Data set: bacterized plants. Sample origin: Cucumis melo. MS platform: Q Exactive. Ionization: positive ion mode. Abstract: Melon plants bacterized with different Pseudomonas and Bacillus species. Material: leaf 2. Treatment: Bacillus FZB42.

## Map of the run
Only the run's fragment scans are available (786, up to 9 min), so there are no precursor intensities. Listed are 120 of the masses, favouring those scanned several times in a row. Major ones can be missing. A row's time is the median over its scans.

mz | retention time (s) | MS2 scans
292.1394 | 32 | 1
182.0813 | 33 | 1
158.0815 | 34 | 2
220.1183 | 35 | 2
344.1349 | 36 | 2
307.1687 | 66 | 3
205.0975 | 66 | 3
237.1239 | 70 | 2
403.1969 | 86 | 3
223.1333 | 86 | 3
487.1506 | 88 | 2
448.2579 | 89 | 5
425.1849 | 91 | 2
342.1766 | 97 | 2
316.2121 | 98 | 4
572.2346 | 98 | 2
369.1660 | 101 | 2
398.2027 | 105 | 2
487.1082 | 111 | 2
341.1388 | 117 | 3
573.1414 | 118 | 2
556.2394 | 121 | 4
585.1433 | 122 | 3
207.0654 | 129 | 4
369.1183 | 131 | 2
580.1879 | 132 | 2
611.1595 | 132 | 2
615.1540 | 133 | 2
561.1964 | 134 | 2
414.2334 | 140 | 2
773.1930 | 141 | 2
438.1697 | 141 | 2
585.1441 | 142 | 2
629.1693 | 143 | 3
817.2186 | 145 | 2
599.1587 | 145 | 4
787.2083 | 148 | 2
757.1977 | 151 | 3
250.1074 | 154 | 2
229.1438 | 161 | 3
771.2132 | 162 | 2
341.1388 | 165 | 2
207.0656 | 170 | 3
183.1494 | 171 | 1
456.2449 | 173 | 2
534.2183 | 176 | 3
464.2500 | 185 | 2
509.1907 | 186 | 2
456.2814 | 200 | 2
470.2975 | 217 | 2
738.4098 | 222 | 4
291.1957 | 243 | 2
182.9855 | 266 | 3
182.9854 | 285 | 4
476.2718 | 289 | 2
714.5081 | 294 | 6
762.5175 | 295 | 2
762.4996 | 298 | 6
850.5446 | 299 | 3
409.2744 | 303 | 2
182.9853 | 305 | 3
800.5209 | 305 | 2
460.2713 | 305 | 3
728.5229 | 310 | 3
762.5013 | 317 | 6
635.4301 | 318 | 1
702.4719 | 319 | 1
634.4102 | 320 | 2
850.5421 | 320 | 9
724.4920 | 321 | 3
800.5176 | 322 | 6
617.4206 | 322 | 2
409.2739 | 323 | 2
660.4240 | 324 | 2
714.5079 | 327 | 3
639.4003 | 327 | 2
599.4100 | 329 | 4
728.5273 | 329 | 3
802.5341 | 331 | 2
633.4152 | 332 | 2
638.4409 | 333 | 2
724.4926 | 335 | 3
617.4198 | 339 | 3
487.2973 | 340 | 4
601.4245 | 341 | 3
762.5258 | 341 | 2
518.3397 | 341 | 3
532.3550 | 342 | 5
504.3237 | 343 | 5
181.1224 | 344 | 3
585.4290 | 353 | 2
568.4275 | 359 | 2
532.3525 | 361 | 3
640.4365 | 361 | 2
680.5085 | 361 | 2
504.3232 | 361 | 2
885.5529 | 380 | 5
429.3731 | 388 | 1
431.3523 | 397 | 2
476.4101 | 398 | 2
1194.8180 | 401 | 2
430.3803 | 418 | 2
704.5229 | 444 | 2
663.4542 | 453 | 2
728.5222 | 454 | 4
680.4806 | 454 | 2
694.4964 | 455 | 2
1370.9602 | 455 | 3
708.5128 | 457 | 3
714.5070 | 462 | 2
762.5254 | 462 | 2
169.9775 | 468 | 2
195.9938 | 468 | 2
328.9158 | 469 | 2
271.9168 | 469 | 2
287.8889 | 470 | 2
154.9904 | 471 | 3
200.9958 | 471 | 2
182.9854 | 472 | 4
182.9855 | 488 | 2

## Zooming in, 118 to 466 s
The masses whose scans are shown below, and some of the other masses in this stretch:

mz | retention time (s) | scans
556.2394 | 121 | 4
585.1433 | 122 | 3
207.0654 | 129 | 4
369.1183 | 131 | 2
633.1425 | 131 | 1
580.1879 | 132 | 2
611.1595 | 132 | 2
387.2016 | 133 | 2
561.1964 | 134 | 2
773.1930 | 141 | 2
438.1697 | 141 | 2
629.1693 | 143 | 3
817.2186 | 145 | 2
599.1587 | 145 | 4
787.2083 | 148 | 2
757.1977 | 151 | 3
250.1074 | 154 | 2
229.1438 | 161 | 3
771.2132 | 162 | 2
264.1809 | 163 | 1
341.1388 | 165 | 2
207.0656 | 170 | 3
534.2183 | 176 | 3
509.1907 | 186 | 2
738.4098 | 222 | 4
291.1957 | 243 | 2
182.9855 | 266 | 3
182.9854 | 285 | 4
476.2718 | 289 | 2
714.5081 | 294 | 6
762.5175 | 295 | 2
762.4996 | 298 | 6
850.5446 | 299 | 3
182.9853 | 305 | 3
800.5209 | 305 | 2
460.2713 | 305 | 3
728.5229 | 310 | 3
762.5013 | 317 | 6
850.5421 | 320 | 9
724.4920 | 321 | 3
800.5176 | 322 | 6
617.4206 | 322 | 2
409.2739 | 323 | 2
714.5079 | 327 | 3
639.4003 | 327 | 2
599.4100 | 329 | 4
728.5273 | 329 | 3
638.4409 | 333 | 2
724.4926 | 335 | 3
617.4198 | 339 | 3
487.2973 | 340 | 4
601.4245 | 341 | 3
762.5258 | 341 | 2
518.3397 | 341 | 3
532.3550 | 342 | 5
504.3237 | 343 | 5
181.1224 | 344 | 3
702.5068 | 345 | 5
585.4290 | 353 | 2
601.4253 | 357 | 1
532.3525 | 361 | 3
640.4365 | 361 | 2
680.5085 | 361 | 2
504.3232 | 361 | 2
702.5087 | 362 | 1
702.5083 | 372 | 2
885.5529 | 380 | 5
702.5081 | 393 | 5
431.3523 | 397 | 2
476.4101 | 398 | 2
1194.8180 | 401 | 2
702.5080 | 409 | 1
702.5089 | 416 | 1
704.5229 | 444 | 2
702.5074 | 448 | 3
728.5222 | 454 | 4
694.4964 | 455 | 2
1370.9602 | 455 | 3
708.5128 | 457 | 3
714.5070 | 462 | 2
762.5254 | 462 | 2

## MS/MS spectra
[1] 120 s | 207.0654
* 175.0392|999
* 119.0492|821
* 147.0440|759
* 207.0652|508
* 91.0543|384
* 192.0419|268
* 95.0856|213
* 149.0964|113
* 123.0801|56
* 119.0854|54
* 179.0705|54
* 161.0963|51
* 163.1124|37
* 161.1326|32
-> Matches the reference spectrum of Sinapic acid. Formula C11H12O5, ion [M+H-H2O]+, structure COc1cc(C=CC(=O)O)cc(OC)c1O.
Peak formulas, by exact mass: m/z 91.0543 C7H7+ benzyl/tropylium | m/z 119.0492 C8H7O+ loss of C3H4O3 | m/z 147.0440 C9H7O2+ coumaroyl acylium | m/z 175.0392 C10H7O3+ loss of CH4O | m/z 179.0705 C10H11O3+ loss of CO | m/z 192.0419 C10H8O4+• | m/z 207.0652 precursor

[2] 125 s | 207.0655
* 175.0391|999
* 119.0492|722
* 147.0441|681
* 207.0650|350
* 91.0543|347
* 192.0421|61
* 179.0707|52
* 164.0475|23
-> Composition C11H11O4+; not identified further.
Peak formulas, by exact mass: m/z 91.0543 C7H7+ | m/z 119.0492 C8H7O+ loss of C3H4O3 | m/z 147.0441 C9H7O2+ loss of C2H4O2 | m/z 175.0391 C10H7O3+ loss of CH4O | m/z 179.0707 C10H11O3+ loss of CO | m/z 207.0650 precursor

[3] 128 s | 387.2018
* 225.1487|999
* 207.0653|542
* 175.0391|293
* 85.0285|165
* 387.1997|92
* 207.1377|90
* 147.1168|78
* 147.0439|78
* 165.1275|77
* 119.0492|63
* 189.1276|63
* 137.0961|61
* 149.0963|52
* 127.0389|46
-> Likely formula C19H30O8 ([M+H]+, ion C19H31O8+).
Peak formulas, by exact mass: m/z 85.0285 C4H5O2+ | m/z 119.0492 C8H7O+ | m/z 127.0389 C6H7O3+ | m/z 137.0961 C9H13O+ | m/z 147.0439 C9H7O2+ | m/z 147.1168 C11H15+ | m/z 149.0963 C10H13O+ | m/z 165.1275 C11H17O+ | m/z 175.0391 C10H7O3+ | m/z 189.1276 C13H17O+ | m/z 207.0653 C11H11O4+ | m/z 207.1377 C13H19O2+ | m/z 225.1487 C13H21O3+ | m/z 387.1997 precursor
Ranked candidates for C19H30O8 [M+H]+: CC1=CC(=O)CC(C)(C)C1=CC(O)C(C)OC1OC(CO)C(O)C(O)C1O (0.10) | not listed (0.90)

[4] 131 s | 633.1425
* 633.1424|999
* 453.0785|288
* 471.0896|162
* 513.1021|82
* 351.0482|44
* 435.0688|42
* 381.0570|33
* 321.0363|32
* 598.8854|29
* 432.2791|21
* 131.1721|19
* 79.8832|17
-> [M+Na]+ of C27H30O16; a weak lead is Lutonarin, O=c1cc(-c2ccc(O)c(O)c2)oc2cc(OC3OC(CO)C(O)C(O)C3O)c(C3OC(CO)C(O)C(O)C3O)c(O)c12 or something close to it.
Peak formulas, by exact mass: m/z 321.0363 C16H10NaO6+ | m/z 351.0482 C17H12NaO7+ | m/z 381.0570 C18H14NaO8+ | m/z 435.0688 C21H16NaO9+ | m/z 453.0785 C21H18NaO10+ | m/z 471.0896 C21H20NaO11+ | m/z 633.1424 precursor
Ranked candidates for C27H30O16 [M+Na]+: Lutonarin, O=c1cc(-c2ccc(O)c(O)c2)oc2cc(OC3OC(CO)C(O)C(O)C3O)c(C3OC(CO)C(O)C(O)C3O)c(O)c12 (0.20) | Meloside L, O=c1cc(-c2ccc(O)c(O)c2)oc2cc(O)c(C3OC(CO)C(O)C(O)C3OC3OC(CO)C(O)C(O)C3O)c(O)c12 (0.06) | 2''-O-Galactopyranosylorientin, O=c1cc(-c2ccc(O)c(O)c2)oc2c(C3OC(CO)C(O)C(O)C3OC3OC(CO)C(O)C(O)C3O)c(O)cc(O)c12 (0.04) | not listed (0.70)

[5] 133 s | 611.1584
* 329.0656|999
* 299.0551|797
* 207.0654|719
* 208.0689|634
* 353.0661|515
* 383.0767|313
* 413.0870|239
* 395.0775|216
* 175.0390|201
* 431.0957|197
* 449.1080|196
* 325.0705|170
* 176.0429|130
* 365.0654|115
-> Elutes with scan 4, and together they fit one molecule, C27H30O16, as [M+Na]+ there and [M+H]+ here. So this ion is probably C27H31O16+.
Peak formulas, by exact mass: m/z 299.0551 C16H11O6+ | m/z 325.0705 C18H13O6+ | m/z 329.0656 C17H13O7+ | m/z 353.0661 C19H13O7+ | m/z 383.0767 C20H15O8+ | m/z 413.0870 C21H17O9+ | m/z 449.1080 C21H21O11+

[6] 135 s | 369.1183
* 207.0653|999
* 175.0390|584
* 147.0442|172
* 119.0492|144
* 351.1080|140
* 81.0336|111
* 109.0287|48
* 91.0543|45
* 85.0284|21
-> Composition C17H21O9+; not identified further.
Peak formulas, by exact mass: m/z 81.0336 C5H5O+ | m/z 91.0543 C7H7+ | m/z 109.0287 C6H5O2+ | m/z 119.0492 C8H7O+ | m/z 147.0442 C9H7O2+ | m/z 175.0390 C10H7O3+ | m/z 207.0653 C11H11O4+ | m/z 351.1080 C17H19O8+ loss of H2O

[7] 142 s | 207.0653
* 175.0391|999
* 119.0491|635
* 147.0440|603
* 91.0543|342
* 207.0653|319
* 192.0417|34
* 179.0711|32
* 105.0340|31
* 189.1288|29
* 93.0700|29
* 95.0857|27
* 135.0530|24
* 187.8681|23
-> Composition C11H11O4+; not identified further.
Peak formulas, by exact mass: m/z 91.0543 C7H7+ | m/z 119.0491 C8H7O+ loss of C3H4O3 | m/z 147.0440 C9H7O2+ loss of C2H4O2 | m/z 175.0391 C10H7O3+ loss of CH4O | m/z 207.0653 precursor

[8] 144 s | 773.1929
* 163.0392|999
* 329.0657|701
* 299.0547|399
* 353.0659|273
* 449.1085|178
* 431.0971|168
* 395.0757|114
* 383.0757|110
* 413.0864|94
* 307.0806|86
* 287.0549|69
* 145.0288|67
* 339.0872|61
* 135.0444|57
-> Likely formula C36H36O19 ([M+H]+, ion C36H37O19+).
Peak formulas, by exact mass: m/z 135.0444 C8H7O2+ | m/z 145.0288 C9H5O2+ | m/z 163.0392 C9H7O3+ | m/z 287.0549 C15H11O6+ | m/z 299.0547 C16H11O6+ | m/z 307.0806 C15H15O7+ | m/z 329.0657 C17H13O7+ | m/z 339.0872 C19H15O6+ | m/z 353.0659 C19H13O7+ | m/z 383.0757 C20H15O8+ | m/z 395.0757 C21H15O8+ | m/z 413.0864 C21H17O9+ | m/z 431.0971 C21H19O10+ | m/z 449.1085 C21H21O11+
Ranked candidates for C36H36O19 [M+H]+: O=C(C=Cc1ccc(O)c(O)c1)OCC1OC(OC2C(c3c(O)cc4oc(-c5ccc(O)c(O)c5)cc(=O)c4c3O)OC(CO)C(O)C2O)C(O)C(O)C1O (in silico) (0.14) | O=C(C=Cc1ccc(O)c(O)c1)OCC1OC(Oc2cc3oc(-c4ccc(O)c(O)c4)cc(=O)c3c(O)c2C2OC(CO)C(O)C(O)C2O)C(O)C(O)C1O (in silico) (0.06) | not listed (0.80)

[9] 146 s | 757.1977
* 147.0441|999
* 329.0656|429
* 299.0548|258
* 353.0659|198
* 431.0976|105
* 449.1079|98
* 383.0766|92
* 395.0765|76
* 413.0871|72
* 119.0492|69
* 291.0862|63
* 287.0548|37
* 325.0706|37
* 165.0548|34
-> [M+H]+ of C36H36O18: Isoorientin 2''-[p-coumaroyl-(->6)-glucoside], O=C(C=Cc1ccc(O)cc1)OCC1OC(OC2C(c3c(O)cc4oc(-c5ccc(O)c(O)c5)cc(=O)c4c3O)OC(CO)C(O)C2O)C(O)C(O)C1O, or an isomer much like it.
Peak formulas, by exact mass: m/z 119.0492 C8H7O+ | m/z 147.0441 C9H7O2+ | m/z 291.0862 C15H15O6+ | m/z 299.0548 C16H11O6+ | m/z 329.0656 C17H13O7+ | m/z 353.0659 C19H13O7+ | m/z 383.0766 C20H15O8+ | m/z 395.0765 C21H15O8+ | m/z 413.0871 C21H17O9+ | m/z 431.0976 C21H19O10+ | m/z 449.1079 C21H21O11+
Ranked candidates for C36H36O18 [M+H]+: Isoorientin 2''-[p-coumaroyl-(->6)-glucoside], O=C(C=Cc1ccc(O)cc1)OCC1OC(OC2C(c3c(O)cc4oc(-c5ccc(O)c(O)c5)cc(=O)c4c3O)OC(CO)C(O)C2O)C(O)C(O)C1O (0.10) | O=C(C=Cc1ccc(O)cc1)OCC1OC(Oc2cc3oc(-c4ccc(O)c(O)c4)cc(=O)c3c(O)c2C2OC(CO)C(O)C(O)C2O)C(O)C(O)C1O (in silico) (0.07) | not listed (0.83)

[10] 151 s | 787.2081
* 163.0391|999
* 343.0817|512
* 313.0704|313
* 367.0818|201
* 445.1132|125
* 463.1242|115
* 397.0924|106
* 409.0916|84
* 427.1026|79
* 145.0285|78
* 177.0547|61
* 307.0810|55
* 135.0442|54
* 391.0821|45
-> Likely formula C37H38O19 ([M+H]+, ion C37H39O19+).
Peak formulas, by exact mass: m/z 135.0442 C8H7O2+ | m/z 145.0285 C9H5O2+ | m/z 163.0391 C9H7O3+ | m/z 177.0547 C10H9O3+ | m/z 307.0810 C15H15O7+ | m/z 313.0704 C17H13O6+ | m/z 343.0817 C18H15O7+ | m/z 367.0818 C20H15O7+ | m/z 391.0821 C22H15O7+ | m/z 397.0924 C21H17O8+ | m/z 409.0916 C22H17O8+ | m/z 427.1026 C22H19O9+ | m/z 445.1132 C22H21O10+ | m/z 463.1242 C22H23O11+
Ranked candidates for C37H38O19 [M+H]+: COc1cc(-c2cc(=O)c3c(O)c(C4OC(CO)C(O)C(O)C4OC4OC(COC(=O)C=Cc5ccc(O)c(O)c5)C(O)C(O)C4O)c(O)cc3o2)ccc1O (in silico) (0.09) | COc1cc2oc(-c3ccc(O)c(O)c3)cc(=O)c2c(O)c1C1OC(CO)C(O)C(O)C1OC1OC(COC(=O)C=Cc2ccc(O)c(O)c2)C(O)C(O)C1O (in silico) (0.06) | not listed (0.85)

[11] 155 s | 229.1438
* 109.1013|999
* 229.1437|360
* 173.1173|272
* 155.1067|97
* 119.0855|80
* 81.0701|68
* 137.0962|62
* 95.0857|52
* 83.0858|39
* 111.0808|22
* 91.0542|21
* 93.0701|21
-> Likely formula C12H20O4 ([M+H]+, ion C12H21O4+).
Peak formulas, by exact mass: m/z 81.0701 C6H9+ | m/z 95.0857 C7H11+ | m/z 109.1013 C8H13+ | m/z 119.0855 C9H11+ | m/z 137.0962 C9H13O+ loss of C3H8O3 | m/z 155.1067 C9H15O2+ loss of C3H6O2 | m/z 173.1173 C9H17O3+ loss of C3H4O | m/z 229.1437 precursor

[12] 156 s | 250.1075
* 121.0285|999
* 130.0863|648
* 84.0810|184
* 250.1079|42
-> Likely formula C13H15NO4 ([M+H]+, ion C13H16NO4+).
Peak formulas, by exact mass: m/z 84.0810 C5H10N+ | m/z 121.0285 C7H5O2+ | m/z 130.0863 C6H12NO2+ | m/z 250.1079 precursor
Ranked candidates for C13H15NO4 [M+H]+: 1-(4-hydroxybenzoyl)piperidine-2-carboxylic acid, O=C(O)C1CCCCN1C(=O)c1ccc(O)cc1 (0.12) | 1-(4-hydroxybenzoyl)-2-methylpyrrolidine-2-carboxylic acid, CC1(C(=O)O)CCCN1C(=O)c1ccc(O)cc1 (0.05) | not listed (0.83)

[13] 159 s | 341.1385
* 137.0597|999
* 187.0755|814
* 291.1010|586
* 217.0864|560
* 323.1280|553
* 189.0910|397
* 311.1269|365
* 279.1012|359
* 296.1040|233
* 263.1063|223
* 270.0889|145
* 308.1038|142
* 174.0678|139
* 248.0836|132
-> Composition C20H21O5+; not identified further.
Peak formulas, by exact mass: m/z 137.0597 C8H9O2+ | m/z 174.0678 C11H10O2+• | m/z 187.0755 C12H11O2+ | m/z 189.0910 C12H13O2+ | m/z 217.0864 C13H13O3+ | m/z 248.0836 C17H12O2+• | m/z 263.1063 C18H15O2+ loss of C2H6O3 | m/z 270.0889 C16H14O4+• | m/z 279.1012 C18H15O3+ loss of C2H6O2 | m/z 291.1010 C19H15O3+ | m/z 296.1040 C18H16O4+• | m/z 308.1038 C19H16O4+• | m/z 311.1269 C19H19O4+ loss of CH2O | m/z 323.1280 C20H19O4+ loss of H2O

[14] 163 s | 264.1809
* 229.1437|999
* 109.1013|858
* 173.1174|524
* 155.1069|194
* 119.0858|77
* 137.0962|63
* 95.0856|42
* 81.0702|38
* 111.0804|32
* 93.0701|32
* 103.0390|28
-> Tentatively the lipid MG 9:1;O (C12H22O5, [M+NH4]+).
Peak formulas, by exact mass: m/z 95.0856 C7H11+ | m/z 109.1013 C8H13+ | m/z 119.0858 C9H11+ | m/z 137.0962 C9H13O+ | m/z 155.1069 C9H15O2+ | m/z 173.1174 C9H17O3+ loss of C3H9NO2 | m/z 229.1437 C12H21O4+ loss of H2O + NH3

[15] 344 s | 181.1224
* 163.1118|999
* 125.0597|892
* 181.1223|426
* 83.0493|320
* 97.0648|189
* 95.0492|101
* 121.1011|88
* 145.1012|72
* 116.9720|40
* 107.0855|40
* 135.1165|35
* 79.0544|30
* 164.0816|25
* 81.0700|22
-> Composition C11H17O2+; not identified further.
Peak formulas, by exact mass: m/z 83.0493 C5H7O+ loss of C6H10O | m/z 95.0492 C6H7O+ loss of C5H10O | m/z 97.0648 C6H9O+ loss of C5H8O | m/z 121.1011 C9H13+ loss of C2H4O2 | m/z 125.0597 C7H9O2+ loss of C4H8 | m/z 145.1012 C11H13+ loss of 2 H2O | m/z 163.1118 C11H15O+ loss of H2O | m/z 181.1223 precursor

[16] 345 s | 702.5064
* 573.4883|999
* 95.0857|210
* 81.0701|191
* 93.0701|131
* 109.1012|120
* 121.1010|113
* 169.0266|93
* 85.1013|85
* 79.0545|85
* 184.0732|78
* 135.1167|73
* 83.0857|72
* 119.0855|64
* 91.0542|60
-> Composition C38H73NO8P+; not identified further.
Peak formulas, by exact mass: m/z 79.0545 C6H7+ | m/z 81.0701 C6H9+ | m/z 83.0857 C6H11+ | m/z 85.1013 C6H13+ | m/z 91.0542 C7H7+ | m/z 93.0701 C7H9+ | m/z 95.0857 C7H11+ | m/z 109.1012 C8H13+ | m/z 119.0855 C9H11+ | m/z 121.1010 C9H13+ | m/z 135.1167 C10H15+ | m/z 169.0266 C4H10O5P+ | m/z 184.0732 C5H15NO4P+ | m/z 573.4883 C37H65O4+

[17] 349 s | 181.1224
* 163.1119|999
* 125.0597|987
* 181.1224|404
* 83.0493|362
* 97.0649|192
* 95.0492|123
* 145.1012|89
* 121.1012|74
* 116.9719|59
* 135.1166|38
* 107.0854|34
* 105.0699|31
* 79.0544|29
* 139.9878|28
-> Composition C11H17O2+; not identified further.
Peak formulas, by exact mass: m/z 83.0493 C5H7O+ loss of C6H10O | m/z 95.0492 C6H7O+ loss of C5H10O | m/z 97.0649 C6H9O+ loss of C5H8O | m/z 121.1012 C9H13+ loss of C2H4O2 | m/z 125.0597 C7H9O2+ loss of C4H8 | m/z 145.1012 C11H13+ loss of 2 H2O | m/z 163.1119 C11H15O+ loss of H2O | m/z 181.1224 precursor

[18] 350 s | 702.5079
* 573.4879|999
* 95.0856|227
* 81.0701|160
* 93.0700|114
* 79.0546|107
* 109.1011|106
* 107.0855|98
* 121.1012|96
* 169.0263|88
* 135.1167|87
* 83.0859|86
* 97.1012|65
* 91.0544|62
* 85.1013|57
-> Composition C38H73NO8P+; not identified further.
Peak formulas, by exact mass: m/z 79.0546 C6H7+ | m/z 81.0701 C6H9+ | m/z 83.0859 C6H11+ | m/z 85.1013 C6H13+ | m/z 91.0544 C7H7+ | m/z 93.0700 C7H9+ | m/z 95.0856 C7H11+ | m/z 97.1012 C7H13+ | m/z 107.0855 C8H11+ | m/z 109.1011 C8H13+ | m/z 121.1012 C9H13+ | m/z 135.1167 C10H15+ | m/z 169.0263 C4H10O5P+ | m/z 573.4879 C37H65O4+

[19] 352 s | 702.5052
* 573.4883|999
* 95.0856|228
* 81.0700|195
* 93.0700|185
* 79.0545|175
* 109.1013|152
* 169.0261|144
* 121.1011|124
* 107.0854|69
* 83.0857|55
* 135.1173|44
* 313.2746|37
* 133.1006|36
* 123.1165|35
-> Composition C38H73NO8P+; not identified further. Likely class: Glycerophospholipids.
Peak formulas, by exact mass: m/z 79.0545 C6H7+ | m/z 81.0700 C6H9+ | m/z 83.0857 C6H11+ | m/z 93.0700 C7H9+ | m/z 95.0856 C7H11+ | m/z 107.0854 C8H11+ | m/z 109.1013 C8H13+ | m/z 121.1011 C9H13+ | m/z 135.1173 C10H15+ | m/z 169.0261 C4H10O5P+ | m/z 573.4883 C37H65O4+

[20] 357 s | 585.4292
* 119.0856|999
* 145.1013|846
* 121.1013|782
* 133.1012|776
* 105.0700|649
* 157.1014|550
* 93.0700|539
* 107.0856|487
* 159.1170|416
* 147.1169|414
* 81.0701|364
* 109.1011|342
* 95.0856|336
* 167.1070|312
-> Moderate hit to Antheraxanthin, CC(C=CC=C(C)C=CC1=C(C)CC(O)CC1(C)C)=CC=CC=C(C)C=CC=C(C)C=CC12OC1(C)CC(O)CC2(C)C; C40H56O3 as [M+H]+. The formula is firmer than the structure.
Peak formulas, by exact mass: m/z 93.0700 C7H9+ | m/z 95.0856 C7H11+ | m/z 105.0700 C8H9+ | m/z 107.0856 C8H11+ | m/z 109.1011 C8H13+ | m/z 119.0856 C9H11+ | m/z 121.1013 C9H13+ | m/z 133.1012 C10H13+ | m/z 145.1013 C11H13+ | m/z 147.1169 C11H15+ | m/z 157.1014 C12H13+ | m/z 159.1170 C12H15+

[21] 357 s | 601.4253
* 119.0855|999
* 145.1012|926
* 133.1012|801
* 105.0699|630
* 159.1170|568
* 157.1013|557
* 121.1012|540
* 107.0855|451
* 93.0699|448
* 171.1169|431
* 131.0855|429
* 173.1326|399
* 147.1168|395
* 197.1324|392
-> Composition C40H57O4+; not identified further.
Peak formulas, by exact mass: m/z 93.0699 C7H9+ | m/z 105.0699 C8H9+ | m/z 107.0855 C8H11+ | m/z 119.0855 C9H11+ | m/z 121.1012 C9H13+ | m/z 131.0855 C10H11+ | m/z 133.1012 C10H13+ | m/z 145.1012 C11H13+ | m/z 147.1168 C11H15+ | m/z 157.1013 C12H13+ | m/z 159.1170 C12H15+ | m/z 171.1169 C13H15+ | m/z 173.1326 C13H17+ | m/z 197.1324 C15H17+

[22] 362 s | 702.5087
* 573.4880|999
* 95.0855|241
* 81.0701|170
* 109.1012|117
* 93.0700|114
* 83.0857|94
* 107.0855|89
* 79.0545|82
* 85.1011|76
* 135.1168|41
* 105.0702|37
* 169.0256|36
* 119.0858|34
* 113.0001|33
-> Composition C38H73NO8P+; not identified further.
Peak formulas, by exact mass: m/z 79.0545 C6H7+ | m/z 81.0701 C6H9+ | m/z 83.0857 C6H11+ | m/z 85.1011 C6H13+ | m/z 93.0700 C7H9+ | m/z 95.0855 C7H11+ | m/z 107.0855 C8H11+ | m/z 109.1012 C8H13+ | m/z 135.1168 C10H15+ | m/z 573.4880 C37H65O4+

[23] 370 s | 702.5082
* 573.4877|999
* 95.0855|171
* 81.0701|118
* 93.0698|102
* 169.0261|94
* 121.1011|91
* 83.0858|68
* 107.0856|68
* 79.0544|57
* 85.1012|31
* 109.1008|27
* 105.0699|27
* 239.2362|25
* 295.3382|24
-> Composition C38H73NO8P+; not identified further.
Peak formulas, by exact mass: m/z 79.0544 C6H7+ | m/z 81.0701 C6H9+ | m/z 83.0858 C6H11+ | m/z 93.0698 C7H9+ | m/z 95.0855 C7H11+ | m/z 107.0856 C8H11+ | m/z 121.1011 C9H13+ | m/z 169.0261 C4H10O5P+ | m/z 573.4877 C37H65O4+

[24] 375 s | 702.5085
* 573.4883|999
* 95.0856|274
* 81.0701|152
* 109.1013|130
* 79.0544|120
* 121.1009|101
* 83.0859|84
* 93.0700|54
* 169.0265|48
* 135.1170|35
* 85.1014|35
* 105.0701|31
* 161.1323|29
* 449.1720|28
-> Composition C38H73NO8P+; not identified further.
Peak formulas, by exact mass: m/z 79.0544 C6H7+ | m/z 81.0701 C6H9+ | m/z 83.0859 C6H11+ | m/z 93.0700 C7H9+ | m/z 95.0856 C7H11+ | m/z 109.1013 C8H13+ | m/z 121.1009 C9H13+ | m/z 169.0265 C4H10O5P+ | m/z 573.4883 C37H65O4+

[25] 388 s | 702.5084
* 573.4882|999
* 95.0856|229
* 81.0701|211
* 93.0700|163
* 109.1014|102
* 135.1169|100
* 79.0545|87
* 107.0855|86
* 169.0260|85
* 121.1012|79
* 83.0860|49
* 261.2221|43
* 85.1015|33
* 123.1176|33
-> Composition C38H73NO8P+; not identified further.
Peak formulas, by exact mass: m/z 79.0545 C6H7+ | m/z 81.0701 C6H9+ | m/z 83.0860 C6H11+ | m/z 93.0700 C7H9+ | m/z 95.0856 C7H11+ | m/z 107.0855 C8H11+ | m/z 109.1014 C8H13+ | m/z 121.1012 C9H13+ | m/z 135.1169 C10H15+ | m/z 169.0260 C4H10O5P+ | m/z 261.2221 C18H29O+ | m/z 573.4882 C37H65O4+

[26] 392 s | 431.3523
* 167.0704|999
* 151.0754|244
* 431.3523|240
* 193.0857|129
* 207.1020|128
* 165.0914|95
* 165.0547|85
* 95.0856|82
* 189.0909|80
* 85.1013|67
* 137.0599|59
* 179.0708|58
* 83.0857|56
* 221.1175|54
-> Composition C28H47O3+; not identified further.
Peak formulas, by exact mass: m/z 83.0857 C6H11+ | m/z 85.1013 C6H13+ | m/z 95.0856 C7H11+ | m/z 137.0599 C8H9O2+ | m/z 151.0754 C9H11O2+ | m/z 165.0547 C9H9O3+ | m/z 165.0914 C10H13O2+ | m/z 167.0704 C9H11O3+ | m/z 179.0708 C10H11O3+ | m/z 189.0909 C12H13O2+ | m/z 193.0857 C11H13O3+ | m/z 207.1020 C12H15O3+ | m/z 221.1175 C13H17O3+ | m/z 431.3523 precursor

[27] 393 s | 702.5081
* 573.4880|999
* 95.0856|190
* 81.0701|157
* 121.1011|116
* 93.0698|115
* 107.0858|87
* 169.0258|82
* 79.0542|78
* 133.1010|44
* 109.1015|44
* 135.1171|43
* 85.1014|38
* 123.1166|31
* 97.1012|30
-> Composition C38H73NO8P+; not identified further. Likely class: Glycerophospholipids.
Peak formulas, by exact mass: m/z 79.0542 C6H7+ | m/z 81.0701 C6H9+ | m/z 93.0698 C7H9+ | m/z 95.0856 C7H11+ | m/z 107.0858 C8H11+ | m/z 109.1015 C8H13+ | m/z 121.1011 C9H13+ | m/z 133.1010 C10H13+ | m/z 135.1171 C10H15+ | m/z 169.0258 C4H10O5P+ | m/z 573.4880 C37H65O4+

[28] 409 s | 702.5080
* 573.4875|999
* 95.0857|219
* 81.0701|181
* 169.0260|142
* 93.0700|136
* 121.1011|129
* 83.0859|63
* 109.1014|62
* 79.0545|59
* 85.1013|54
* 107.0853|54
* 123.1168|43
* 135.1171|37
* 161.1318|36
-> Composition C38H73NO8P+; not identified further.
Peak formulas, by exact mass: m/z 79.0545 C6H7+ | m/z 81.0701 C6H9+ | m/z 83.0859 C6H11+ | m/z 85.1013 C6H13+ | m/z 93.0700 C7H9+ | m/z 95.0857 C7H11+ | m/z 107.0853 C8H11+ | m/z 109.1014 C8H13+ | m/z 121.1011 C9H13+ | m/z 123.1168 C9H15+ | m/z 169.0260 C4H10O5P+ | m/z 573.4875 C37H65O4+

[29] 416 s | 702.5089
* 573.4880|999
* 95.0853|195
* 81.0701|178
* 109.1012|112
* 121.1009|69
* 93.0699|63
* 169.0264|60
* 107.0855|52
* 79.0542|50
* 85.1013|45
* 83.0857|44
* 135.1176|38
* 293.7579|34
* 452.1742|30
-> Composition C38H73NO8P+; not identified further.
Peak formulas, by exact mass: m/z 79.0542 C6H7+ | m/z 81.0701 C6H9+ | m/z 83.0857 C6H11+ | m/z 85.1013 C6H13+ | m/z 93.0699 C7H9+ | m/z 95.0853 C7H11+ | m/z 107.0855 C8H11+ | m/z 109.1012 C8H13+ | m/z 121.1009 C9H13+ | m/z 169.0264 C4H10O5P+ | m/z 573.4880 C37H65O4+

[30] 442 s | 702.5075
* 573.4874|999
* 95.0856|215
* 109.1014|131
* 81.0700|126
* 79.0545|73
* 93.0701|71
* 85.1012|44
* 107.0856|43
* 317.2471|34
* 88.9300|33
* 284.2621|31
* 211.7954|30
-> Composition C38H73NO8P+; not identified further.
Peak formulas, by exact mass: m/z 79.0545 C6H7+ | m/z 81.0700 C6H9+ | m/z 85.1012 C6H13+ | m/z 93.0701 C7H9+ | m/z 95.0856 C7H11+ | m/z 107.0856 C8H11+ | m/z 109.1014 C8H13+ | m/z 573.4874 C37H65O4+

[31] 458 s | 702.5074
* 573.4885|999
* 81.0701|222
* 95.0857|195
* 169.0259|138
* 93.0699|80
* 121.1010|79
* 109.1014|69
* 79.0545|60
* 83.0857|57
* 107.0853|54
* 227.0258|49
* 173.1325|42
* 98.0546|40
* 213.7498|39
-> Composition C38H73NO8P+; not identified further. Likely class: Glycerophospholipids.
Peak formulas, by exact mass: m/z 79.0545 C6H7+ | m/z 81.0701 C6H9+ | m/z 83.0857 C6H11+ | m/z 93.0699 C7H9+ | m/z 95.0857 C7H11+ | m/z 107.0853 C8H11+ | m/z 109.1014 C8H13+ | m/z 121.1010 C9H13+ | m/z 169.0259 C4H10O5P+ | m/z 173.1325 C13H17+ | m/z 573.4885 C37H65O4+

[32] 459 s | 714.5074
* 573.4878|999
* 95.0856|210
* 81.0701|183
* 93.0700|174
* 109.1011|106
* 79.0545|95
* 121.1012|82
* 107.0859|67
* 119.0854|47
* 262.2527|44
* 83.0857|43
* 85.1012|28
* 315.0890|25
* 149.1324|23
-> phosphatidylethanolamine; PE 34:3; C39H72NO8P; [M+H]+.
Peak formulas, by exact mass: m/z 79.0545 C6H7+ | m/z 81.0701 C6H9+ | m/z 83.0857 C6H11+ | m/z 93.0700 C7H9+ | m/z 95.0856 C7H11+ | m/z 107.0859 C8H11+ | m/z 109.1011 C8H13+ | m/z 119.0854 C9H11+ | m/z 121.1012 C9H13+ | m/z 262.2527 C18H32N+ | m/z 573.4878 C37H65O4+

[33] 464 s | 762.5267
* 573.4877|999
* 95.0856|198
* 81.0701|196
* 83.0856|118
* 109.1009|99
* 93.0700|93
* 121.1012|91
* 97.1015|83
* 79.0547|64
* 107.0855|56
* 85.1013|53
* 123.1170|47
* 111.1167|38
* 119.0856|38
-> Level 3: PG 34:3 | C40H73O10P | [M+NH4]+. Only the total of carbons and double bonds is known.
Peak formulas, by exact mass: m/z 79.0547 C6H7+ | m/z 81.0701 C6H9+ | m/z 83.0856 C6H11+ | m/z 85.1013 C6H13+ | m/z 93.0700 C7H9+ | m/z 95.0856 C7H11+ | m/z 97.1015 C7H13+ | m/z 107.0855 C8H11+ | m/z 109.1009 C8H13+ | m/z 121.1012 C9H13+ | m/z 123.1170 C9H15+ | m/z 573.4877 C37H65O4+

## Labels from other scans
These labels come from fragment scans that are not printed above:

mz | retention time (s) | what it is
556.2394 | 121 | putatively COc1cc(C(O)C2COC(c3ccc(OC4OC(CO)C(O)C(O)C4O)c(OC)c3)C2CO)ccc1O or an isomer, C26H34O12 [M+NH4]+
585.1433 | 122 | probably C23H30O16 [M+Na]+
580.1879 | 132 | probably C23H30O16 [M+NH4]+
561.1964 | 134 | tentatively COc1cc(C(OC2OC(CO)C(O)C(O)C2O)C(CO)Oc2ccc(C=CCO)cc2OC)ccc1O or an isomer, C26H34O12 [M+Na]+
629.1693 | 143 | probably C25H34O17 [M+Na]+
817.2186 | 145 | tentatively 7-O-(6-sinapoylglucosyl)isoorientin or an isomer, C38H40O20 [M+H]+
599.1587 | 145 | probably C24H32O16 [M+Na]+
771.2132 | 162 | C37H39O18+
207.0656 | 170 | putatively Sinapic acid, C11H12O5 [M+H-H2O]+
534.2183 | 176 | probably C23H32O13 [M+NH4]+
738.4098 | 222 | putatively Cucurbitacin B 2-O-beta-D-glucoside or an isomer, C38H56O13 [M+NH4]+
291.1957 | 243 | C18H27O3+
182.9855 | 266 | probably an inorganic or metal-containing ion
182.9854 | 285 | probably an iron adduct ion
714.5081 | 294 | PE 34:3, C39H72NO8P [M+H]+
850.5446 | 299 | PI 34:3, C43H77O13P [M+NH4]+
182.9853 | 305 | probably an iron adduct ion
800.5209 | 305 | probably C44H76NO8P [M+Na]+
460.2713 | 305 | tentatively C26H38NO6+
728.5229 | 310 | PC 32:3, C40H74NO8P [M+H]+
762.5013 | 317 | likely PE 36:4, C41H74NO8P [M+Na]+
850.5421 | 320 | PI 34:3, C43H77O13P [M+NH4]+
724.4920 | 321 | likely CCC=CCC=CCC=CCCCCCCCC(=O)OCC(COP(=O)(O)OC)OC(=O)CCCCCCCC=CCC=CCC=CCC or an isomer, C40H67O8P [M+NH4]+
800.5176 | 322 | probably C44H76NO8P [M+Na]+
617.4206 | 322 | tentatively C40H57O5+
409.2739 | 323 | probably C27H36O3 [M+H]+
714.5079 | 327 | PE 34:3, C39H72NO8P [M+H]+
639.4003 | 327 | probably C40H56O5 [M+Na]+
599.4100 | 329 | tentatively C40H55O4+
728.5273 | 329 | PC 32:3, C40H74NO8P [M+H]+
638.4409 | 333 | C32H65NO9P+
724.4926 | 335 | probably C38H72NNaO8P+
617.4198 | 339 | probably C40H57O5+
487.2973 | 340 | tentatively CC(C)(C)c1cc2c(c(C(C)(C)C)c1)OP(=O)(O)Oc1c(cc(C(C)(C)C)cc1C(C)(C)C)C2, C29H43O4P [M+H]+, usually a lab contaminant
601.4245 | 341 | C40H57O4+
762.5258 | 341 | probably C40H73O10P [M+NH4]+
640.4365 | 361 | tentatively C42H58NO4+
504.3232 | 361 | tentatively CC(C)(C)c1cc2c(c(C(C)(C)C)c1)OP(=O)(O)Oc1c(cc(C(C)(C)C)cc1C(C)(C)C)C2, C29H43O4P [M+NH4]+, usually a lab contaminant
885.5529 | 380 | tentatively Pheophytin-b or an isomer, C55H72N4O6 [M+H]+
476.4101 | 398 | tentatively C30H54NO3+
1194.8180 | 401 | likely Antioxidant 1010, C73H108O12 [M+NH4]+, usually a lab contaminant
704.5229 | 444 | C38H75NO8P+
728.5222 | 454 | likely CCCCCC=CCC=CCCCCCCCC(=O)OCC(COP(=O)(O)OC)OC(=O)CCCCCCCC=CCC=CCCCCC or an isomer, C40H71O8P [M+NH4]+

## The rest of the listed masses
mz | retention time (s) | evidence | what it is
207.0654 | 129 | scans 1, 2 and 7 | putatively Sinapic acid, C11H12O5 [M+H-H2O]+
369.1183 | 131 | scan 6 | C17H21O9+
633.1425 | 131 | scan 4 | tentatively Lutonarin or an isomer, C27H30O16 [M+Na]+
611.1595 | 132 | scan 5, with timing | probably [M+H]+ of the molecule that gives 633.1425 (tentatively Lutonarin or an isomer)
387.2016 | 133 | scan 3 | probably C19H30O8 [M+H]+
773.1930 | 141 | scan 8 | probably C36H36O19 [M+H]+
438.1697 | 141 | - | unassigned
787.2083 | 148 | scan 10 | probably C37H38O19 [M+H]+
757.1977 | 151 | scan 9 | Isoorientin 2''-[p-coumaroyl-(->6)-glucoside] or an isomer, C36H36O18 [M+H]+
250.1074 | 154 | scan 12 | probably C13H15NO4 [M+H]+
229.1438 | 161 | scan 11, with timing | probably [M+H-H2O]+ of the molecule that gives 264.1809 (tentatively MG 9:1;O)
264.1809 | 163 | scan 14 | tentatively MG 9:1;O, C12H22O5 [M+NH4]+
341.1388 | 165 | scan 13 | C20H21O5+
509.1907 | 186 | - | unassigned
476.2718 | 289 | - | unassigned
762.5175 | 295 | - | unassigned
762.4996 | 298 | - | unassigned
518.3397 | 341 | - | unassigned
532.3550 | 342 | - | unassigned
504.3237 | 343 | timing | probably [M+NH4]+ of the molecule that gives 487.2973 (C29H43O4P), usually a lab contaminant
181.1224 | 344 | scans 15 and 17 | C11H17O2+
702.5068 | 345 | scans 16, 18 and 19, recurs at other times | C38H73NO8P+ (perhaps background, or a peak's tail)
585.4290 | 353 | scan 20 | tentatively Antheraxanthin or an isomer, C40H56O3 [M+H]+
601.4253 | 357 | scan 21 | C40H57O4+
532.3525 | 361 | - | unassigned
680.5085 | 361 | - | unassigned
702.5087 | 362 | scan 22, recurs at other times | C38H73NO8P+ (perhaps background, or a peak's tail)
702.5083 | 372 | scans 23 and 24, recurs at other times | C38H73NO8P+ (perhaps background, or a peak's tail)
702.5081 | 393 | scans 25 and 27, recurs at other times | C38H73NO8P+ (perhaps background, or a peak's tail)
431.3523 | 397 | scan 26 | C28H47O3+
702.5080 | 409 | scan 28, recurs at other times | C38H73NO8P+ (perhaps background, or a peak's tail)
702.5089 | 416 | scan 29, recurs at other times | C38H73NO8P+ (perhaps background, or a peak's tail)
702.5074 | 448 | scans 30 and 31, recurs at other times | C38H73NO8P+ (perhaps background, or a peak's tail)
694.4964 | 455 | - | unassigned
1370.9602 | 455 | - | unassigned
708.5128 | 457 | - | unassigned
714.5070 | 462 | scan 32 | PE 34:3, C39H72NO8P [M+H]+
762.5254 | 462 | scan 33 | PG 34:3 or its isomer BMP, C40H73O10P [M+NH4]+

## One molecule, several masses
- At 131 s, 2 masses probably come from one molecule, tentatively Lutonarin or an isomer (C27H30O16): 633.1425 [M+Na]+ and 611.1595 [M+H]+.
- At 163 s, 2 masses probably come from one molecule, tentatively MG 9:1;O (C12H22O5): 264.1809 [M+NH4]+ and 229.1438 [M+H-H2O]+.
- At 340 s, 2 masses probably come from one molecule, tentatively CC(C)(C)c1cc2c(c(C(C)(C)C)c1)OP(=O)(O)Oc1c(cc(C(C)(C)C)cc1C(C)(C)C)C2 (C29H43O4P), usually a lab contaminant: 487.2973 [M+H]+ and 504.3237 [M+NH4]+.